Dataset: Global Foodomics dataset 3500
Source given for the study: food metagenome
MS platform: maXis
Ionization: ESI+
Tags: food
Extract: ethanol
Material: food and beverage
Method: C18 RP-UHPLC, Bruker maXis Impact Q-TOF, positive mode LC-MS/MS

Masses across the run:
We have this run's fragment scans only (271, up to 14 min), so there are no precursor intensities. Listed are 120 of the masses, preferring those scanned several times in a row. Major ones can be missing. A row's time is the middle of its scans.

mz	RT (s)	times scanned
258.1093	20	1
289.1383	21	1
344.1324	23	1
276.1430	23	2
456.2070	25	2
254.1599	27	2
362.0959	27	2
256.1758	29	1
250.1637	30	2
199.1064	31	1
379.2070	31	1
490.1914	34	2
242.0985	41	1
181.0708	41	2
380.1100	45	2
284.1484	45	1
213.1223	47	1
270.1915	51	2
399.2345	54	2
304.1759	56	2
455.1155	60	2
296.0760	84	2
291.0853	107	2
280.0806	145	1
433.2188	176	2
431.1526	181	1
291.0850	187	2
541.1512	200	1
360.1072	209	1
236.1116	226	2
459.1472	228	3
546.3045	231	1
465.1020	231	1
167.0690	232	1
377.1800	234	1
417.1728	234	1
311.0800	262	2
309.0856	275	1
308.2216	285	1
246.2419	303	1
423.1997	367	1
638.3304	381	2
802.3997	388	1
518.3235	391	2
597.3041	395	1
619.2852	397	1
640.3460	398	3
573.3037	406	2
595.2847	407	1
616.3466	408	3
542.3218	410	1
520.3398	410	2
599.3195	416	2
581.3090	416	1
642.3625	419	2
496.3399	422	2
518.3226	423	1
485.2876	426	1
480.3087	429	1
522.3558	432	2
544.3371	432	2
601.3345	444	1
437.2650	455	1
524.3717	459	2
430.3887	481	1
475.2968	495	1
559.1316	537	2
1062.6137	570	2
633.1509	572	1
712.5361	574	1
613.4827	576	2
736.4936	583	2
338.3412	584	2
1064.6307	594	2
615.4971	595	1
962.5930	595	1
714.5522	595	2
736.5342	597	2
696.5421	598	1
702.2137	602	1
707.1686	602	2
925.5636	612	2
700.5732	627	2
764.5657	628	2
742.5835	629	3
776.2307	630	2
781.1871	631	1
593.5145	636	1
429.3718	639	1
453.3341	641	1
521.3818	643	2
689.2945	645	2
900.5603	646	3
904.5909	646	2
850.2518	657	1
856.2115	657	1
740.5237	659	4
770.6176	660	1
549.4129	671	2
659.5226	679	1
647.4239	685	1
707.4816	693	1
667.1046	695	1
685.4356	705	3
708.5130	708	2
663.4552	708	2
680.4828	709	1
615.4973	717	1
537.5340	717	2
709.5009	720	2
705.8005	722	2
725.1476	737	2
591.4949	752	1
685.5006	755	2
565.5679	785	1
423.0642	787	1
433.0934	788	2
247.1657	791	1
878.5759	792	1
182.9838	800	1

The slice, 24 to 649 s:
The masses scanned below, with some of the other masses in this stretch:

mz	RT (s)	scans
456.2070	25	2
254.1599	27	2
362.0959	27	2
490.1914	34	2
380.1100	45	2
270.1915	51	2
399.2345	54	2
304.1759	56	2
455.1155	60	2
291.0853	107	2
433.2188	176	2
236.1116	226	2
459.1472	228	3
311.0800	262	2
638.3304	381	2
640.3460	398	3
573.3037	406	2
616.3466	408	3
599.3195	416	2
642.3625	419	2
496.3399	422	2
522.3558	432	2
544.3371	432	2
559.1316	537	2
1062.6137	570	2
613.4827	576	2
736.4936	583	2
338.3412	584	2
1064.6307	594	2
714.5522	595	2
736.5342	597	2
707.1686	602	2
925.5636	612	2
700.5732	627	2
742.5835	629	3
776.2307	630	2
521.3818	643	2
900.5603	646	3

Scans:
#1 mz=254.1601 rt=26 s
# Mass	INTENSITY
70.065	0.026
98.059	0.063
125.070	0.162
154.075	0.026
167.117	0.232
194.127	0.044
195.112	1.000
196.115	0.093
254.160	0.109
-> [M+H]+ of C11H19N5O2; a weak lead is Verpacamide A, NC(N)=NCCCC1NC(=O)C2CCCN2C1=O or something close to it. Class: Carboxylic acids and derivatives.
Fragment ions: 98.059: C5H8NO+ | 125.070: C6H9N2O+ | 167.117: C9H15N2O+ (C2H5N3O lost) | 194.127: C10H16N3O+ (CH4N2O lost) | 195.112: C10H15N2O2+ (CH5N3 lost) | 254.160: C11H20N5O2+ (precursor)

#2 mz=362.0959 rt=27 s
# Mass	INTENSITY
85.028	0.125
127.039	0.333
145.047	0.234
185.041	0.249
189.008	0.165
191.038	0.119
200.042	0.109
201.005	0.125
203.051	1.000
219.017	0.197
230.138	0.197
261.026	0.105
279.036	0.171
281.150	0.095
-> Losses from the precursor: C6H10O5 to 200.042. Low-mass fragments fit 85.028 C4H5O2+. Formula: undetermined. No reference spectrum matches.

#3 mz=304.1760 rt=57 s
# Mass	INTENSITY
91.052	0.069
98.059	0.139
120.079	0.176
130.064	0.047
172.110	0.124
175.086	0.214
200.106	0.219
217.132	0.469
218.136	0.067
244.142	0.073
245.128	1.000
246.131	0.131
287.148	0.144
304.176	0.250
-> [M+H]+ of C15H21N5O2; probably N=C(N)NCCCC1NC(=O)C(Cc2ccccc2)NC1=O or a near isomer. Class: Carboxylic acids and derivatives.
Fragment ions: 91.052: C7H7+ | 98.059: C5H8NO+ | 120.079: C8H10N+ | 130.064: C9H8N+ | 172.110: C12H14N+ | 175.086: C10H11N2O+ | 200.106: C13H14NO+ | 217.132: C13H17N2O+ (C2H5N3O lost) | 244.142: C14H18N3O+ (CH4N2O lost) | 245.128: C14H17N2O2+ (CH5N3 lost) | 287.148: C15H19N4O2+ (NH3 lost) | 304.176: C15H22N5O2+ (precursor)

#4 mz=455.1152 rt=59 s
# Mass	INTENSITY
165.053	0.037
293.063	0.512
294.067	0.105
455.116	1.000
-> Likely formula C18H24O12 ([M+Na]+, ion C18H24NaO12+). A better scan would help confirm this.
Possible structures for C18H24O12 [M+Na]+ (probability): 23% Griselinoside, COC(=O)C1=COC(OC2OC(CO)C(O)C(O)C2O)C2C(C(=O)OC)CC(=O)C12 | 8% Asperulosidic acid, CC(=O)OCC1=CC(O)C2C(C(=O)O)=COC(OC3OC(CO)C(O)C(O)C3O)C12 | 69% something else
Fragment ions: 165.053: C9H9O3+ | 455.116: C18H24NaO12+ (precursor)

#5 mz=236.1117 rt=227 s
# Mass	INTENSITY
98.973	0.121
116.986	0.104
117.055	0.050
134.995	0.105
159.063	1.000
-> Tentative composition C9H18NO6+.
Possible structures for C9H14O6 [M+NH4]+ (probability): 44% triacetin, CC(=O)OCC(COC(C)=O)OC(C)=O | 56% something else
Fragment ions: 117.055: C5H9O3+ | 159.063: C7H11O4+ (C2H7NO2 lost)

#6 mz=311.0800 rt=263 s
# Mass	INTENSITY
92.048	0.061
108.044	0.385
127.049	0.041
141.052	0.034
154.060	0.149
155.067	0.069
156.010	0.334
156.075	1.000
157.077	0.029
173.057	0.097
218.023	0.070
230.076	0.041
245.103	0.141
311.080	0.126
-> [M+H]+ of C12H14N4O4S, probably Sulfadimethoxine, COc1cc(NS(=O)(=O)c2ccc(N)cc2)nc(OC)n1. Class: Benzene and substituted derivatives.
Possible structures for C12H14N4O4S [M+H]+ (probability): 79% Sulfadimethoxine, COc1cc(NS(=O)(=O)c2ccc(N)cc2)nc(OC)n1 | 9% sulphamoprine, COc1cc(OC)nc(NS(=O)(=O)c2ccc(N)cc2)n1 | 5% Sulfadoxine, COc1ncnc(NS(=O)(=O)c2ccc(N)cc2)c1OC | 7% something else
Fragment ions: 92.048: C6H6N+ (*c1ccc(N)cc1) | 108.044: C6H6NO+ | 127.049: C5H7N2O2+ | 154.060: C6H8N3O2+ (*Nc1cc(OC)nc(OC)n1) | 156.010: C6H6NO2S+ (*S(=O)(=O)c1ccc(N)cc1) | 156.075: C6H10N3O2+ (*Nc1cc(OC)nc(OC)n1) | 245.103: C12H13N4O2+ (H2O2S lost) | 311.080: C12H15N4O4S+ (precursor)

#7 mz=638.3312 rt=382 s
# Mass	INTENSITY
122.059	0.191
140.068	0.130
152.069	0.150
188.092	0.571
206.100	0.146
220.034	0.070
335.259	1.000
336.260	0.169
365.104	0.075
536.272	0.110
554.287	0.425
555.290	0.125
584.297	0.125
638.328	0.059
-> [M+H]+ of C29H52NO12P; a weak lead is Hexosyl LPE 18:3, CCC=CCC=CCC=CCCCCCCCC(=O)OC(CO)COP(=O)(O)OCCNC1OC(CO)C(O)C(O)C1O or something close to it. Class: Glycerophospholipids.
Possible structures for C29H52NO12P [M+H]+ (probability): 19% Hexosyl LPE 18:3, CCC=CCC=CCC=CCCCCCCCC(=O)OC(CO)COP(=O)(O)OCCNC1OC(CO)C(O)C(O)C1O | 7% CCC=CCC=CCC=CCCCCCCCC(=O)OCC(O)COP(=O)(O)OCCNCC1(O)OCC(O)C(O)C1O (in silico) | 4% CCC=CCC=CCC=CCCCCCCCC(=O)OC(CO)COP(=O)(O)OCCNCC1(O)OCC(O)C(O)C1O (in silico) | 70% something else
Fragment ions: 122.059: C7H8NO+ | 140.068: C7H10NO2+ | 152.069: C8H10NO2+ | 206.100: C8H16NO5+ | 220.034: C7H11NO5P+ | 536.272: C28H43NO7P+ | 638.328: C29H53NO12P+ (precursor)

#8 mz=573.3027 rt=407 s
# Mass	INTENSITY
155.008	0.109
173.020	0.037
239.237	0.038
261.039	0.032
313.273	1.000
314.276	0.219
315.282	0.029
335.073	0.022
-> Likely the lipid LPI 16:0 (C25H49O12P, [M+H]+).
Fragment ions: 155.008: C3H8O5P+ | 313.273: C19H37O3+

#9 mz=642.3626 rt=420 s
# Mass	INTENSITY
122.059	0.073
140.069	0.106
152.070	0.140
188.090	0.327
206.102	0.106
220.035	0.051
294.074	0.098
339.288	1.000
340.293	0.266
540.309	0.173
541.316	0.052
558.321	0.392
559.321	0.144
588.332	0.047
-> Tentative formulas, best first: C36H52NO9+ 0.70. The first would be C36H51NO9 as [M+H]+. If C36H52NO9+: fragment formulas: 559.321 C32H47O8+, 558.321 C35H44NO5+, 339.288 C21H39O3+, 294.074 C17H12NO4+, 206.102 C8H16NO5+, 188.090 C8H14NO4+, 152.070 C8H10NO2+, 140.069 C7H10NO2+, 122.059 C7H8NO+. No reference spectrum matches.

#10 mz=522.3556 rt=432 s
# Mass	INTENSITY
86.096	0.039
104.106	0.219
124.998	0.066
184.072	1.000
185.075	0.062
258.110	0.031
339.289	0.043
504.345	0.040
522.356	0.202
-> Level 3: LPC 18:1 | C26H52NO7P | [M+H]+.
Fragment ions: 104.106: C5H14NO+ | 124.998: C2H6O4P+ | 184.072: C5H15NO4P+ | 522.356: C26H53NO7P+ (precursor)

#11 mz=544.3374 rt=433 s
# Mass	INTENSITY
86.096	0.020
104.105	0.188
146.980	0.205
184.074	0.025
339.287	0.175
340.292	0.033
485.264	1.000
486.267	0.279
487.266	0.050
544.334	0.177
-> Comes out with scan 10, and the two masses fit one molecule, C26H52NO7P, as [M+H]+ there and [M+Na]+ here. So this ion is probably C26H52NNaO7P+.

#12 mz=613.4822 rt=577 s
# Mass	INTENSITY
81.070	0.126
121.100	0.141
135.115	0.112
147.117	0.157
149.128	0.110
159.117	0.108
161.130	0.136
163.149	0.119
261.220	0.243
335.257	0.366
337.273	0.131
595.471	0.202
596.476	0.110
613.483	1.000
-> Losses from the precursor: H2O to 595.471. Low-mass fragments fit 121.100 C9H13+, 81.070 C6H9+. Formula: undetermined. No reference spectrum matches.

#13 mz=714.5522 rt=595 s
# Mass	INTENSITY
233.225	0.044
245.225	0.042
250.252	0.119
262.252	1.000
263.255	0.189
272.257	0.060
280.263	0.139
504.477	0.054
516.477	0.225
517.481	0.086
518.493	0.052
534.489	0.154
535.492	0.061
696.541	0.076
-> A weak lead: HexCer 34:2;O3, C40H75NO9, [M+H]+.
Fragment ions: 233.225: C17H29+ | 245.225: C18H29+ | 250.252: C17H32N+ | 262.252: C18H32N+ | 272.257: C16H34NO2+ | 280.263: C18H34NO+ | 516.477: C34H62NO2+ | 518.493: C34H64NO2+

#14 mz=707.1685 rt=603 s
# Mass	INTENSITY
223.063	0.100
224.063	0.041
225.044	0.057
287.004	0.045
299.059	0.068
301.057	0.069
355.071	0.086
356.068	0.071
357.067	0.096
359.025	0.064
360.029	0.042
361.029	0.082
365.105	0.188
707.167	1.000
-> Likely siloxane background ion. A better scan would help confirm this.

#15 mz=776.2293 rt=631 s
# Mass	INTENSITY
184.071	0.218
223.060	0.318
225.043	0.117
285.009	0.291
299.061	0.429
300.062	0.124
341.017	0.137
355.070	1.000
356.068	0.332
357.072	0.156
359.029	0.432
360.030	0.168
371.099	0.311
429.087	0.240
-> Likely siloxane background ion.

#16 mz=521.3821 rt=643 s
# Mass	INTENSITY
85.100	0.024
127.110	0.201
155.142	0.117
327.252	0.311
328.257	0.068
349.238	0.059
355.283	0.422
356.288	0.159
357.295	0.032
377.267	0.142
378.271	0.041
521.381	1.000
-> Tentative composition C29H54NaO6+.
Fragment ions: 85.100: C6H13+ | 127.110: C8H15O+ | 155.142: C10H19O+ | 327.252: C19H35O4+ | 355.283: C21H39O4+ | 357.295: C21H41O4+ | 521.381: C29H54NaO6+ (precursor)

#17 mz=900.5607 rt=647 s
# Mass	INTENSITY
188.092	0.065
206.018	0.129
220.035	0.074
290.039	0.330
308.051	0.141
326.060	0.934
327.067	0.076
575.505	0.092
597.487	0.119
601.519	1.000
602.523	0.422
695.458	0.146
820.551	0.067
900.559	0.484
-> [M+Na]+ of C45H84NO13P; a weak lead is CCCCCC=CCC=CCCCCCCCC(=O)OC(COC(=O)CCCCCCCCCCCCCCC)COP(=O)(O)OCCNCC1(O)OCC(O)C(O)C1O or something close to it. Class: Glycerophospholipids.
Fragment ions: 601.519: C39H69O4+ | 900.559: C45H84NNaO13P+ (precursor)

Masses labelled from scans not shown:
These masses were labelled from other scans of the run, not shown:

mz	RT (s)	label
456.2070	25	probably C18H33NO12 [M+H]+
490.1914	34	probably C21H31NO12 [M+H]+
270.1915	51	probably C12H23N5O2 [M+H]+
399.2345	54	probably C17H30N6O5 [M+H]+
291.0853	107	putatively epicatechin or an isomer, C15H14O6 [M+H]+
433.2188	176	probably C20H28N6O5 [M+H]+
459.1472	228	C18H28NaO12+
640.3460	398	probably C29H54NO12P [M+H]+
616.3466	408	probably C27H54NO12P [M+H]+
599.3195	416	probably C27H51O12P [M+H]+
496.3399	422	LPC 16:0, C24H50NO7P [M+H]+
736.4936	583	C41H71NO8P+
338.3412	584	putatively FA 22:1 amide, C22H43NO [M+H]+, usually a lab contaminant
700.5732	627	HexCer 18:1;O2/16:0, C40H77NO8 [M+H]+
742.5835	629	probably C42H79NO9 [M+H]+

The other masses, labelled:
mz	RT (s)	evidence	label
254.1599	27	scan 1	tentatively Verpacamide A or an isomer, C11H19N5O2 [M+H]+
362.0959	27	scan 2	no label
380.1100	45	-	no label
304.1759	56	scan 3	likely N=C(N)NCCCC1NC(=O)C(Cc2ccccc2)NC1=O or an isomer, C15H21N5O2 [M+H]+
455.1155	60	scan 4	probably C18H24O12 [M+Na]+
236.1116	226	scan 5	tentatively C9H18NO6+
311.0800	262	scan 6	likely Sulfadimethoxine, C12H14N4O4S [M+H]+, often an added standard
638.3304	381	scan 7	tentatively Hexosyl LPE 18:3 or an isomer, C29H52NO12P [M+H]+
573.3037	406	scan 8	likely LPI 16:0, C25H49O12P [M+H]+
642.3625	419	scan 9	no label
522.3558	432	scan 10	LPC 18:1, C26H52NO7P [M+H]+
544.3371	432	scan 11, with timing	probably [M+Na]+ of the molecule that gives 522.3558 (LPC 18:1)
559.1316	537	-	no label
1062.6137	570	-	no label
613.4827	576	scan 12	no label
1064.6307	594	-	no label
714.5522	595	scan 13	tentatively HexCer 34:2;O3, C40H75NO9 [M+H]+
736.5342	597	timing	probably [M+Na]+ of the molecule that gives 714.5522 (tentatively HexCer 34:2;O3)
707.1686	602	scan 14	probably a siloxane background ion
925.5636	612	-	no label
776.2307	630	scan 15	probably a siloxane background ion
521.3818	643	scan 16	tentatively C29H54NaO6+
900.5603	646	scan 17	tentatively CCCCCC=CCC=CCCCCCCCC(=O)OC(COC(=O)CCCCCCCCCCCCCCC)COP(=O)(O)OCCNCC1(O)OCC(O)C(O)C1O or an isomer, C45H84NO13P [M+Na]+

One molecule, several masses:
- At 432 s, 2 masses probably come from one molecule, LPC 18:1 (C26H52NO7P): 522.3558 [M+H]+ and 544.3371 [M+Na]+.
- At 595 s, 2 masses probably come from one molecule, tentatively HexCer 34:2;O3 (C40H75NO9): 714.5522 [M+H]+ and 736.5342 [M+Na]+.